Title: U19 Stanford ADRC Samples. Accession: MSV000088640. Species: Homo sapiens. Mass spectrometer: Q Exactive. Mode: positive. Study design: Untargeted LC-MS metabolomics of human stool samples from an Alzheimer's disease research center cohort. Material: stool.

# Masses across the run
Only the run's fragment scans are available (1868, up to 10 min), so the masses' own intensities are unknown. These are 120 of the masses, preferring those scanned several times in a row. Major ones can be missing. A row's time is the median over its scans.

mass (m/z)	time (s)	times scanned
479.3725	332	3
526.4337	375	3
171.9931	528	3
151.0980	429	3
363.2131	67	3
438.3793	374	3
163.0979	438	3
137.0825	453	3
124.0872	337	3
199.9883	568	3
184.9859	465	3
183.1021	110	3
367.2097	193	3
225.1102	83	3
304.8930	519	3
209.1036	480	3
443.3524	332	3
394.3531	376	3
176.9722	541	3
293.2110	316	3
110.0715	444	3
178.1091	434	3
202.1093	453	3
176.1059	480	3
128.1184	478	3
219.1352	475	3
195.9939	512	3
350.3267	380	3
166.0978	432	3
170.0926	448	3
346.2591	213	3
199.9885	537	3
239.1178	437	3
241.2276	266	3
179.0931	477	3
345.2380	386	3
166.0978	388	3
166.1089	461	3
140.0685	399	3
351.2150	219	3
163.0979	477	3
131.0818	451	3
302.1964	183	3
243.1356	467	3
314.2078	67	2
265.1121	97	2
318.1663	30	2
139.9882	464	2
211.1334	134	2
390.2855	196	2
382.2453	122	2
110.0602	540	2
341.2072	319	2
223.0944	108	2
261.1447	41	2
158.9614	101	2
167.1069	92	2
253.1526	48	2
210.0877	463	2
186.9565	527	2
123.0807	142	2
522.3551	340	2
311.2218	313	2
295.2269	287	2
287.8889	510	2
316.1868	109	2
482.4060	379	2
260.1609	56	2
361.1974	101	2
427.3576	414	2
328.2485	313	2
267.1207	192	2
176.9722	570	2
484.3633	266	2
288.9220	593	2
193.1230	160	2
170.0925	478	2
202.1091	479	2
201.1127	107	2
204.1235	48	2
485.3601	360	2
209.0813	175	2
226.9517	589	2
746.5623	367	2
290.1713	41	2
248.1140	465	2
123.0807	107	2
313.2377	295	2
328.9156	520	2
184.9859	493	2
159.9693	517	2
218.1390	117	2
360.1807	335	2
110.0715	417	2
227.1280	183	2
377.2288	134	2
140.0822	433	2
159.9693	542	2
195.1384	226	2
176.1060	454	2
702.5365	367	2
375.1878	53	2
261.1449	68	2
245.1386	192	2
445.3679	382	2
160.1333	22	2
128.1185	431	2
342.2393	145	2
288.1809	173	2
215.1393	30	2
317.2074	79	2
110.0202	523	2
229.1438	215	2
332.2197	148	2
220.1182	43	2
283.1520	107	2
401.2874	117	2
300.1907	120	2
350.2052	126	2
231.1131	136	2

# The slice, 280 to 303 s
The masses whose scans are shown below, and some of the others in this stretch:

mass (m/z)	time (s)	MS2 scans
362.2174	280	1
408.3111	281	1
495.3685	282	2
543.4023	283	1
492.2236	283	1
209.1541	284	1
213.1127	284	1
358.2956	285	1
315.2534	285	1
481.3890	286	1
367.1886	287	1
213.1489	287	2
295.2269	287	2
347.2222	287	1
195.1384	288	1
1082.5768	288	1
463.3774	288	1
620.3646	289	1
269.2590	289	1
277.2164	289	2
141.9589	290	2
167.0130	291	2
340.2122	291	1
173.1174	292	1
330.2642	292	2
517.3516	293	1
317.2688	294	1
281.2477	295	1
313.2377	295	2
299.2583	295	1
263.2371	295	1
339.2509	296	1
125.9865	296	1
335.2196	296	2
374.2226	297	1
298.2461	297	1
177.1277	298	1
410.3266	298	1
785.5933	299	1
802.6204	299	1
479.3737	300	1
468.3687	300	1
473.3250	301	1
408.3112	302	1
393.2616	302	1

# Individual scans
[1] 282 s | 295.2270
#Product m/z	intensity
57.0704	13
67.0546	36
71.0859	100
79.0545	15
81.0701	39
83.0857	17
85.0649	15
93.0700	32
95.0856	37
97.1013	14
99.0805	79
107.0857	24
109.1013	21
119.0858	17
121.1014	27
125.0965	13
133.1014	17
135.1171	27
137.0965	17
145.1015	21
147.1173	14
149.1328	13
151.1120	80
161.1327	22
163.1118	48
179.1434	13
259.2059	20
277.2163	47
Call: Ion formula C18H31O3+; adduct and structure open. Estimated probability 1.00.
Fragment ions: 277.2163: C18H29O2+ (loss of H2O) | 259.2059: C18H27O+ (loss of 2 H2O) | 179.1434: C12H19O+ | 163.1118: C11H15O+ | 161.1327: C12H17+ | 151.1120: C10H15O+ | 149.1328: C11H17+ | 147.1173: C11H15+ | 145.1015: C11H13+ | 137.0965: C9H13O+ | 135.1171: C10H15+ | 133.1014: C10H13+ | 125.0965: C8H13O+ | 121.1014: C9H13+ | 119.0858: C9H11+ | 109.1013: C8H13+ | 107.0857: C8H11+ | 99.0805: C6H11O+ | 97.1013: C7H13+ | 95.0856: C7H11+ | 93.0700: C7H9+ | 85.0649: C5H9O+ | 83.0857: C6H11+ | 81.0701: C6H9+ | 79.0545: C6H7+ | 71.0859: C5H11+ | 67.0546: C5H7+ | 57.0704: C4H9+

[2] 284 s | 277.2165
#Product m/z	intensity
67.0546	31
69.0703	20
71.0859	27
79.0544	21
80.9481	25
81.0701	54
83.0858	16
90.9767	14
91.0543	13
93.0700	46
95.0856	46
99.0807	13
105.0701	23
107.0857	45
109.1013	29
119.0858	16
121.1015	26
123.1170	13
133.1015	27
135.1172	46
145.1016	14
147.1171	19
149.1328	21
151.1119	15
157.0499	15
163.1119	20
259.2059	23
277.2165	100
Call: Ion formula C18H29O2+; adduct and structure open. Estimated probability 1.00.
Fragment ions: 277.2165: C18H29O2+ (precursor) | 259.2059: C18H27O+ (loss of H2O) | 163.1119: C11H15O+ | 151.1119: C10H15O+ | 149.1328: C11H17+ | 147.1171: C11H15+ | 145.1016: C11H13+ | 135.1172: C10H15+ | 133.1015: C10H13+ | 123.1170: C9H15+ | 121.1015: C9H13+ | 119.0858: C9H11+ | 109.1013: C8H13+ | 107.0857: C8H11+ | 105.0701: C8H9+ | 99.0807: C6H11O+ | 95.0856: C7H11+ | 93.0700: C7H9+ | 91.0543: C7H7+ | 83.0858: C6H11+ | 81.0701: C6H9+ | 79.0544: C6H7+ | 71.0859: C5H11+ | 69.0703: C5H9+ | 67.0546: C5H7+

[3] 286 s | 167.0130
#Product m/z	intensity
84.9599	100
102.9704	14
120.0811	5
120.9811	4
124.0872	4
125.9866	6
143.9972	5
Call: Likely inorganic or metal-containing ion. Estimated probability 0.80.

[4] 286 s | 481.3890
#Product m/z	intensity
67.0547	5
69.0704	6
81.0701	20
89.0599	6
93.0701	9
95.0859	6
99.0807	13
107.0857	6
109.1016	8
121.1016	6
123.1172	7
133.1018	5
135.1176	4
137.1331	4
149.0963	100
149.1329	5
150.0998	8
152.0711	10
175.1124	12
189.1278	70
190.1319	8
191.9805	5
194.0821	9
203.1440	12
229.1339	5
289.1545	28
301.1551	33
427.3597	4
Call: Ion formula probably C29H53O5+. This ion alone may not settle the call. Estimated probability 0.74.
Fragment ions: 203.1440: C14H19O+ | 189.1278: C13H17O+ | 175.1124: C12H15O+ | 149.1329: C11H17+ | 149.0963: C10H13O+ | 137.1331: C10H17+ | 135.1176: C10H15+ | 133.1018: C10H13+ | 123.1172: C9H15+ | 121.1016: C9H13+ | 109.1016: C8H13+ | 107.0857: C8H11+ | 99.0807: C6H11O+ | 95.0859: C7H11+ | 93.0701: C7H9+ | 81.0701: C6H9+ | 69.0704: C5H9+ | 67.0547: C5H7+

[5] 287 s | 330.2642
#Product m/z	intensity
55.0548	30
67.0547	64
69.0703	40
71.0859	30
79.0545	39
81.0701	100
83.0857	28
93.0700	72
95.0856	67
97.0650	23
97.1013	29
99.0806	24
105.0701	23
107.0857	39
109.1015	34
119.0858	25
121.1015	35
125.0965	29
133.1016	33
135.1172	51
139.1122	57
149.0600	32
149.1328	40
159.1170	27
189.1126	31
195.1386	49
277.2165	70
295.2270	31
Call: Ion formula C18H36NO4+; adduct and structure open. Estimated probability 1.00.
Fragment ions: 295.2270: C18H31O3+ (loss of H2O + NH3) | 277.2165: C18H29O2+ (loss of 2 H2O + NH3) | 189.1126: C9H17O4+ | 159.1170: C12H15+ | 149.1328: C11H17+ | 149.0600: C9H9O2+ | 139.1122: C9H15O+ | 135.1172: C10H15+ | 133.1016: C10H13+ | 125.0965: C8H13O+ | 121.1015: C9H13+ | 119.0858: C9H11+ | 109.1015: C8H13+ | 107.0857: C8H11+ | 105.0701: C8H9+ | 99.0806: C6H11O+ | 97.1013: C7H13+ | 97.0650: C6H9O+ | 95.0856: C7H11+ | 93.0700: C7H9+ | 83.0857: C6H11+ | 81.0701: C6H9+ | 79.0545: C6H7+ | 71.0859: C5H11+ | 69.0703: C5H9+ | 67.0547: C5H7+ | 55.0548: C4H7+

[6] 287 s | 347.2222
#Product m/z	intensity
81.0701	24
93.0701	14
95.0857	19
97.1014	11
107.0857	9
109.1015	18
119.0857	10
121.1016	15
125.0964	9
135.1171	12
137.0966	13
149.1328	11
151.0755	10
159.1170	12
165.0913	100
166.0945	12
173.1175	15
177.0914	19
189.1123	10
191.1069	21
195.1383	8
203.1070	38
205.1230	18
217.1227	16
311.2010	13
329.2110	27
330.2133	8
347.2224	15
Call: Likely formula C21H30O4 ([M+H]+, ion C21H31O4+). Estimated probability 0.84.
Structure candidates for C21H30O4 [M+H]+, most likely first: Cc1c(C)c2c(c(C)c1O)C=CC(C)(CCCC(C)CCC(=O)O)O2 (in silico) 15% | not listed 85%
Fragment ions: 347.2224: C21H31O4+ (precursor) | 329.2110: C21H29O3+ (loss of H2O) | 311.2010: C21H27O2+ (loss of 2 H2O) | 217.1227: C14H17O2+ | 205.1230: C13H17O2+ | 203.1070: C13H15O2+ | 195.1383: C12H19O2+ | 191.1069: C12H15O2+ | 189.1123: C9H17O4+ | 177.0914: C11H13O2+ | 173.1175: C9H17O3+ | 165.0913: C10H13O2+ | 159.1170: C12H15+ | 151.0755: C9H11O2+ | 149.1328: C11H17+ | 137.0966: C9H13O+ | 135.1171: C10H15+ | 125.0964: C8H13O+ | 121.1016: C9H13+ | 119.0857: C9H11+ | 109.1015: C8H13+ | 107.0857: C8H11+ | 97.1014: C7H13+ | 95.0857: C7H11+ | 93.0701: C7H9+ | 81.0701: C6H9+

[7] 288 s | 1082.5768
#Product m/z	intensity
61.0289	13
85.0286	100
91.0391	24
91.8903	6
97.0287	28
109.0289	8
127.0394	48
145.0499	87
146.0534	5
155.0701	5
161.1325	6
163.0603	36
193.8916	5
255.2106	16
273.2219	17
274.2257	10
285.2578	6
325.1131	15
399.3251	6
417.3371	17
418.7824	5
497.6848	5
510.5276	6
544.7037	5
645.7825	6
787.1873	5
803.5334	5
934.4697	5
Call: Tentatively CC1CCC2(OC1)OC1CC3C4CCC5CC(OC6OC(CO)C(OC7OC(COC8OC(CO)C(O)C(O)C8O)C(O)C(O)C7OC7OC(CO)C(O)C(O)C7O)C(O)C6O)CCC5(C)C4CCC3(C)C1C2C or a related isomer (C51H84O23, [M+NH4]+). Estimated probability 0.52.
Fragment ions: 803.5334: C46H75O11+ | 417.3371: C27H45O3+ | 325.1131: C12H21O10+ | 285.2578: C21H33+ | 273.2219: C19H29O+ | 255.2106: C19H27+ | 163.0603: C6H11O5+ | 161.1325: C12H17+ | 155.0701: C8H11O3+ | 145.0499: C6H9O4+ | 127.0394: C6H7O3+ | 109.0289: C6H5O2+ | 97.0287: C5H5O2+ | 91.0391: C3H7O3+ | 85.0286: C4H5O2+ | 61.0289: C2H5O2+

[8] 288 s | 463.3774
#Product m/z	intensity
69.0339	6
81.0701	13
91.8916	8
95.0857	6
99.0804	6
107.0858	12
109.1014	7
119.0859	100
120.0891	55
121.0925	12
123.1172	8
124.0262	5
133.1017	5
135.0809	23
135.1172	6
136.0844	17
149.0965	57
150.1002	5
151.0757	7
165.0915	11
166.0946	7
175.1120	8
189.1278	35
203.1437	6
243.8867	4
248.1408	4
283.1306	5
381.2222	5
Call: Likely formula C29H50O4 ([M+H]+, ion C29H51O4+). Estimated probability 0.74. Class: Prenol lipids. A better scan would help confirm this.
Structure candidates for C29H50O4 [M+H]+, most likely first: Cc1c(C)c2c(c(C)c1O)CCC(C)(CCCC(C)CCCC(C)(O)CCCC(C)(C)O)O2 17% | CC(=O)C12OC(C)(CCCC(C)CCCC(C)CCCC(C)C)CCC1(O)C(=O)C(C)=C2C 12% | Alpha-Tocospiro A, CC(=O)C1(O)C(C)=C(C)C(=O)C12CCC(C)(CCCC(C)CCCC(C)CCCC(C)C)O2 5% | Cc1c(C)c2c(c(C)c1O)CCC(C)(CCCC(C)CC(O)CC(C)CCCC(C)(C)O)O2 3% | not listed 63%
Fragment ions: 203.1437: C14H19O+ | 189.1278: C13H17O+ | 175.1120: C12H15O+ | 165.0915: C10H13O2+ | 151.0757: C9H11O2+ | 149.0965: C10H13O+ | 135.1172: C10H15+ | 135.0809: C9H11O+ | 133.1017: C10H13+ | 123.1172: C9H15+ | 119.0859: C9H11+ | 109.1014: C8H13+ | 107.0858: C8H11+ | 99.0804: C6H11O+ | 95.0857: C7H11+ | 81.0701: C6H9+ | 69.0339: C4H5O+

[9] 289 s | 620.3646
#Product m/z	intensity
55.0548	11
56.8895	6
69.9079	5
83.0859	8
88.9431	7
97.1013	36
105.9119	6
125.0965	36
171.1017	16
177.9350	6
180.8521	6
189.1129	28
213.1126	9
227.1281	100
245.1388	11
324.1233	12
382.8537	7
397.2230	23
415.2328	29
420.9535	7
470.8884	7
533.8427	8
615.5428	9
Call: Ion formula probably C30H54NO12+.
Fragment ions: 415.2328: C21H35O8+ | 397.2230: C21H33O7+ | 324.1233: C19H18NO4+ | 245.1388: C12H21O5+ | 227.1281: C12H19O4+ | 213.1126: C11H17O4+ | 189.1129: C9H17O4+ | 171.1017: C9H15O3+ | 125.0965: C8H13O+ | 97.1013: C7H13+ | 83.0859: C6H11+ | 55.0548: C4H7+

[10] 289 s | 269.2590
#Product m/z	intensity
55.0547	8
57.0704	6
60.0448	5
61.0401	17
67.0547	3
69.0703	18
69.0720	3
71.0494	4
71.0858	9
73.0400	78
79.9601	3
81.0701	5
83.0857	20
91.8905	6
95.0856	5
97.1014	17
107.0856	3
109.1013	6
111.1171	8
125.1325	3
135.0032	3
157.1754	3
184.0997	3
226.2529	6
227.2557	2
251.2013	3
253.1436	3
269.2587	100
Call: Likely formula C16H32N2O ([M+H]+, ion C16H33N2O+). Estimated probability 0.79.
Fragment ions: 269.2587: C16H33N2O+ (precursor) | 226.2529: C15H32N+ (loss of HNCO) | 111.1171: C8H15+ | 109.1013: C8H13+ | 107.0856: C8H11+ | 97.1014: C7H13+ | 95.0856: C7H11+ | 83.0857: C6H11+ | 81.0701: C6H9+ | 73.0400: C2H5N2O+ | 71.0858: C5H11+ | 71.0494: C4H7O+ | 69.0703: C5H9+ | 60.0448: C2H6NO+ | 57.0704: C4H9+ | 55.0547: C4H7+

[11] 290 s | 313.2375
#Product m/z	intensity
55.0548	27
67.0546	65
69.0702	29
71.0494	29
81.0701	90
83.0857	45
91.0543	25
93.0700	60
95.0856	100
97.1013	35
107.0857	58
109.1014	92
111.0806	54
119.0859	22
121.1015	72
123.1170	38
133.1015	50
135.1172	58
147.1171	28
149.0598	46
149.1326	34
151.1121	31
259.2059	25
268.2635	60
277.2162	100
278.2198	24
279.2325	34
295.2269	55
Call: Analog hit: FA 18:2;O3 | [M+H-H2O]+ | delta +2.0157 | +H2. That gives C18H33O4+. Probably two more hydrogens (a reduced form); the site is not known. The scaffold is a hypothesis.
Fragment ions: 295.2269: C18H31O3+ (loss of H2O) | 277.2162: C18H29O2+ (loss of 2 H2O) | 259.2059: C18H27O+ (loss of 3 H2O) | 151.1121: C10H15O+ | 149.1326: C11H17+ | 147.1171: C11H15+ | 135.1172: C10H15+ | 133.1015: C10H13+ | 123.1170: C9H15+ | 121.1015: C9H13+ | 119.0859: C9H11+ | 111.0806: C7H11O+ | 109.1014: C8H13+ | 107.0857: C8H11+ | 97.1013: C7H13+ | 95.0856: C7H11+ | 93.0700: C7H9+ | 91.0543: C7H7+ | 83.0857: C6H11+ | 81.0701: C6H9+ | 69.0702: C5H9+ | 67.0546: C5H7+ | 55.0548: C4H7+

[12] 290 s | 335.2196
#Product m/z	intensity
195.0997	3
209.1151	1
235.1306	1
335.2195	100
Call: Ion formula C18H32NaO4+; adduct and structure open. Estimated probability 0.95.
Fragment ions: 335.2195: C18H32NaO4+ (precursor) | 235.1306: C12H20NaO3+ | 209.1151: C10H18NaO3+ | 195.0997: C9H16NaO3+

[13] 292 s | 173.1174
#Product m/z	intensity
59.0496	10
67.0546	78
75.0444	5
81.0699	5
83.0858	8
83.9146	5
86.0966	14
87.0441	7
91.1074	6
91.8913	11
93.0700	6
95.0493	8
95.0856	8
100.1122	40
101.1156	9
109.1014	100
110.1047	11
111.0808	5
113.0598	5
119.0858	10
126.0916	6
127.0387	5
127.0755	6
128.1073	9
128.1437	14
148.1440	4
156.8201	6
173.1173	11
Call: Mass differences fit 3 H2O to 119.0858, CH2O2 + H2O to 109.1014. Small ions: 128.1073 C7H14NO+, 127.0755 C7H11O2+, 126.0916 C7H12NO+, 113.0598 C6H9O2+, 111.0808 C7H11O+, 109.1014 C8H13+, 100.1122 C6H14N+, 95.0856 C7H11+, 87.0441 C4H7O2+, 83.0858 C6H11+, 67.0546 C5H7+, 59.0496 C3H7O+.

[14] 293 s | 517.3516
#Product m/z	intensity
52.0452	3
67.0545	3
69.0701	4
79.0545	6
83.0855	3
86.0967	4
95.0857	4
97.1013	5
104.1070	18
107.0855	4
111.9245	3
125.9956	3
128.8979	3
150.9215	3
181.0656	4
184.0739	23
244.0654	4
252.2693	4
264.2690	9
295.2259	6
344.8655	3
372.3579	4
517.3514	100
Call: Small ions: 107.0855 C8H11+, 104.1070 C5H14NO+, 97.1013 C7H13+, 95.0857 C7H11+, 86.0967 C5H12N+, 83.0855 C6H11+, 79.0545 C6H7+, 69.0701 C5H9+, 67.0545 C5H7+.

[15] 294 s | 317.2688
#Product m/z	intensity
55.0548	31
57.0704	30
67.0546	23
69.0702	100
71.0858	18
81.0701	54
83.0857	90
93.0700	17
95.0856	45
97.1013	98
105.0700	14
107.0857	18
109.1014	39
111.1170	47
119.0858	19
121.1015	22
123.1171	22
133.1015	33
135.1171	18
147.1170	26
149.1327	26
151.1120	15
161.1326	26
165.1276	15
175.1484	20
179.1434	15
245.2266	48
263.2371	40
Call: [M+H]+ of C18H36O4; probably 9,10-Dihydroxystearic acid, CCCCCCCCC(O)C(O)CCCCCCCC(=O)O or a near isomer. Estimated probability 0.84. Class: Fatty Acyls.
Fragment ions: 263.2371: C18H31O+ (loss of 3 H2O) | 245.2266: C18H29+ | 165.1276: C11H17O+ | 161.1326: C12H17+ | 151.1120: C10H15O+ | 149.1327: C11H17+ | 147.1170: C11H15+ | 135.1171: C10H15+ | 133.1015: C10H13+ | 123.1171: C9H15+ | 121.1015: C9H13+ | 119.0858: C9H11+ | 111.1170: C8H15+ | 109.1014: C8H13+ | 107.0857: C8H11+ | 105.0700: C8H9+ | 97.1013: C7H13+ | 95.0856: C7H11+ | 93.0700: C7H9+ | 83.0857: C6H11+ | 81.0701: C6H9+ | 71.0858: C5H11+ | 69.0702: C5H9+ | 67.0546: C5H7+ | 57.0704: C4H9+ | 55.0548: C4H7+

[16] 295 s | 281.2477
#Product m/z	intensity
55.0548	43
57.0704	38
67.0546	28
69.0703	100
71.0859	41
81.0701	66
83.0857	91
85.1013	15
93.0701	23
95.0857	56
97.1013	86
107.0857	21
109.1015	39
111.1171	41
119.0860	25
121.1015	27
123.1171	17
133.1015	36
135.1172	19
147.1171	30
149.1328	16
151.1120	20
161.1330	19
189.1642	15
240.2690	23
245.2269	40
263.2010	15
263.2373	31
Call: Appears at about the same time as scan 15, and the two masses fit one molecule, C18H36O4, as [M+H]+ there and [M+H-2H2O]+ here. That would make the ion C18H33O2+.
Fragment ions: 263.2373: C18H31O+ (loss of H2O) | 245.2269: C18H29+ (loss of 2 H2O) | 151.1120: C10H15O+ | 149.1328: C11H17+ | 147.1171: C11H15+ | 135.1172: C10H15+ | 133.1015: C10H13+ | 123.1171: C9H15+ | 121.1015: C9H13+ | 119.0860: C9H11+ | 111.1171: C8H15+ | 109.1015: C8H13+ | 107.0857: C8H11+ | 97.1013: C7H13+ | 95.0857: C7H11+ | 93.0701: C7H9+ | 85.1013: C6H13+ | 83.0857: C6H11+ | 81.0701: C6H9+ | 71.0859: C5H11+ | 69.0703: C5H9+ | 67.0546: C5H7+ | 57.0704: C4H9+ | 55.0548: C4H7+

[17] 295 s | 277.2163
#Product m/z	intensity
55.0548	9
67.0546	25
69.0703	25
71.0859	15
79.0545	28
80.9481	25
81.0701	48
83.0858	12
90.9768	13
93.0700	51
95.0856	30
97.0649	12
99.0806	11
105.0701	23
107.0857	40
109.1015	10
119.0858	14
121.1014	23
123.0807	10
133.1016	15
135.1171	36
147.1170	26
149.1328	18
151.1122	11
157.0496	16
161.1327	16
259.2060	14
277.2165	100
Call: Ion formula C18H29O2+; adduct and structure open. Estimated probability 1.00.
Fragment ions: 277.2165: C18H29O2+ (precursor) | 259.2060: C18H27O+ (loss of H2O) | 161.1327: C12H17+ | 151.1122: C10H15O+ | 149.1328: C11H17+ | 147.1170: C11H15+ | 135.1171: C10H15+ | 133.1016: C10H13+ | 123.0807: C8H11O+ | 121.1014: C9H13+ | 119.0858: C9H11+ | 109.1015: C8H13+ | 107.0857: C8H11+ | 105.0701: C8H9+ | 99.0806: C6H11O+ | 97.0649: C6H9O+ | 95.0856: C7H11+ | 93.0700: C7H9+ | 83.0858: C6H11+ | 81.0701: C6H9+ | 79.0545: C6H7+ | 71.0859: C5H11+ | 69.0703: C5H9+ | 67.0546: C5H7+ | 55.0548: C4H7+

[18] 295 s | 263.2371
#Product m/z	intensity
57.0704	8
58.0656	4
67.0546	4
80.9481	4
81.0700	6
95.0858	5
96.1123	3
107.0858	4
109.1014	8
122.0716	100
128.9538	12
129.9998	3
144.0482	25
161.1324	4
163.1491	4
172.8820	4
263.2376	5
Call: Ion formula probably C18H31O+. This ion alone may not settle the call.

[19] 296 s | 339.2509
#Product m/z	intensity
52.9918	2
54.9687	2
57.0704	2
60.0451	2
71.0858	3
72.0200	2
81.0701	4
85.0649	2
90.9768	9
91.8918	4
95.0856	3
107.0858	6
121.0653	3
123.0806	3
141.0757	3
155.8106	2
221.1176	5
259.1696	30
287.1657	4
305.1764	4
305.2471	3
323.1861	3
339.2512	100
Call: Comes out with scan 15, and the two masses fit one molecule, C18H36O4, as [M+H]+ there and [M+Na]+ here. The ion is then C18H36NaO4+.

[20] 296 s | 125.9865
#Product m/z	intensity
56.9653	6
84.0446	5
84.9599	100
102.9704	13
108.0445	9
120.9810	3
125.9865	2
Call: Probably not a sample metabolite as such: calcium adduct ion, CaC3H4NO2+. Estimated probability 0.65.

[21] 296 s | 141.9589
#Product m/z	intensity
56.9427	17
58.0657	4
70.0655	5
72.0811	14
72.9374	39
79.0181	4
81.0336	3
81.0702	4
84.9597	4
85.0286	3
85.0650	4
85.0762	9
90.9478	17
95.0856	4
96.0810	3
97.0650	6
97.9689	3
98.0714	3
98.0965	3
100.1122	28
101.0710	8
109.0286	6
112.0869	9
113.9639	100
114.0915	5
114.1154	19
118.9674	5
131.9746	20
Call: Probably not a sample metabolite as such: iron adduct ion, FeC3H4NO2+. A better scan would help confirm this. Estimated probability 0.95.

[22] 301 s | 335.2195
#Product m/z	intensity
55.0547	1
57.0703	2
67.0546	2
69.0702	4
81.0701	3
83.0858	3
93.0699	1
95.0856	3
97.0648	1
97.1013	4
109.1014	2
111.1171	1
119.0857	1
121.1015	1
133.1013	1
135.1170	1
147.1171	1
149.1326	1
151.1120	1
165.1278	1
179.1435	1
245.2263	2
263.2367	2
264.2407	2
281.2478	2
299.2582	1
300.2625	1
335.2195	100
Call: Likely formula C18H32O4 ([M+Na]+, ion C18H32NaO4+). Estimated probability 0.83.
Fragment ions: 335.2195: C18H32NaO4+ (precursor) | 179.1435: C12H19O+ | 165.1278: C11H17O+ | 151.1120: C10H15O+ | 149.1326: C11H17+ | 147.1171: C11H15+ | 135.1170: C10H15+ | 133.1013: C10H13+ | 121.1015: C9H13+ | 119.0857: C9H11+ | 111.1171: C8H15+ | 109.1014: C8H13+ | 97.1013: C7H13+ | 97.0648: C6H9O+ | 95.0856: C7H11+ | 93.0699: C7H9+ | 83.0858: C6H11+ | 81.0701: C6H9+ | 69.0702: C5H9+ | 67.0546: C5H7+ | 57.0703: C4H9+ | 55.0547: C4H7+

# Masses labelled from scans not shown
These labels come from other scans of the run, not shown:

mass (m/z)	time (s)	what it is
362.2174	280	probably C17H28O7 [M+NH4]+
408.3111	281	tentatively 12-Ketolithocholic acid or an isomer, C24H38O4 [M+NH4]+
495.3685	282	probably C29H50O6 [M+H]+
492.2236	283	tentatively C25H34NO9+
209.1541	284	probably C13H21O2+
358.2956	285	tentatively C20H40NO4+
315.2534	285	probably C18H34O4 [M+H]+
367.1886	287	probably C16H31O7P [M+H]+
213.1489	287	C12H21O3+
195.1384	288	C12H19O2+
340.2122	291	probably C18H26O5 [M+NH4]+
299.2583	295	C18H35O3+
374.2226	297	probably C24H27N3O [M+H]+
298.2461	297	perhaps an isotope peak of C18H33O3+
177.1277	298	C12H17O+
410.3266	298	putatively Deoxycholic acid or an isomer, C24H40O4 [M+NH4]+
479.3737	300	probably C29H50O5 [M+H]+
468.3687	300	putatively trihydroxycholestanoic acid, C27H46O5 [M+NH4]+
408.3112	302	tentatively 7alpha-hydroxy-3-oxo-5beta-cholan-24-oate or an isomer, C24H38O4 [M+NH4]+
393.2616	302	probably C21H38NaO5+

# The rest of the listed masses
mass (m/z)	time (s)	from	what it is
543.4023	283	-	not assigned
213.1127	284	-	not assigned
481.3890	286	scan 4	tentatively C29H53O5+
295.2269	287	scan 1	C18H31O3+
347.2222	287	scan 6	probably C21H30O4 [M+H]+
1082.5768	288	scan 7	tentatively CC1CCC2(OC1)OC1CC3C4CCC5CC(OC6OC(CO)C(OC7OC(COC8OC(CO)C(O)C(O)C8O)C(O)C(O)C7OC7OC(CO)C(O)C(O)C7O)C(O)C6O)CCC5(C)C4CCC3(C)C1C2C or an isomer, C51H84O23 [M+NH4]+
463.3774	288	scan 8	probably C29H50O4 [M+H]+
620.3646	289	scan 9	tentatively C30H54NO12+
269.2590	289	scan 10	probably C16H32N2O [M+H]+
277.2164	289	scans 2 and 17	C18H29O2+
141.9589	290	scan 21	probably an iron adduct ion
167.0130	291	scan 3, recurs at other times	probably an inorganic or metal-containing ion (perhaps background, or a peak's tail)
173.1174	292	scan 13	not assigned
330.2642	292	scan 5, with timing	probably [M+NH4]+ of the molecule that gives 335.2196 (C18H32O4)
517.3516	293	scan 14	not assigned
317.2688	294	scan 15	likely 9,10-Dihydroxystearic acid or an isomer, C18H36O4 [M+H]+
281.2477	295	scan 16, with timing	probably [M+H-2H2O]+ of the molecule that gives 317.2688 (likely 9,10-Dihydroxystearic acid or an isomer)
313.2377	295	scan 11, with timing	probably [M+H]+ of the molecule that gives 335.2196 (C18H32O4)
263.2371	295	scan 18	tentatively C18H31O+
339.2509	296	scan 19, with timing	probably [M+Na]+ of the molecule that gives 317.2688 (likely 9,10-Dihydroxystearic acid or an isomer)
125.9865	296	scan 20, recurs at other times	probably a calcium adduct ion (perhaps background, or a peak's tail)
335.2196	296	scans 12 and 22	probably C18H32O4 [M+Na]+
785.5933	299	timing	probably [2M+H]+ of the molecule that gives 410.3266 (putatively Deoxycholic acid or an isomer)
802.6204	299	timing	probably [2M+NH4]+ of the molecule that gives 410.3266 (putatively Deoxycholic acid or an isomer)
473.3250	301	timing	probably [M+Na]+ of the molecule that gives 468.3687 (putatively trihydroxycholestanoic acid)

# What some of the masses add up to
- At 294 s, 3 masses probably come from one molecule, likely 9,10-Dihydroxystearic acid or an isomer (C18H36O4): 317.2688 [M+H]+, 339.2509 [M+Na]+ and 281.2477 [M+H-2H2O]+.
- At 296 s, 3 masses probably come from one molecule, C18H32O4: 335.2196 [M+Na]+, 313.2377 [M+H]+ and 330.2642 [M+NH4]+.
- At 298 s, 3 masses probably come from one molecule, putatively Deoxycholic acid or an isomer (C24H40O4): 410.3266 [M+NH4]+, 785.5933 [2M+H]+ and 802.6204 [2M+NH4]+.
- At 300 s, 2 masses probably come from one molecule, putatively trihydroxycholestanoic acid (C27H46O5): 468.3687 [M+NH4]+ and 473.3250 [M+Na]+.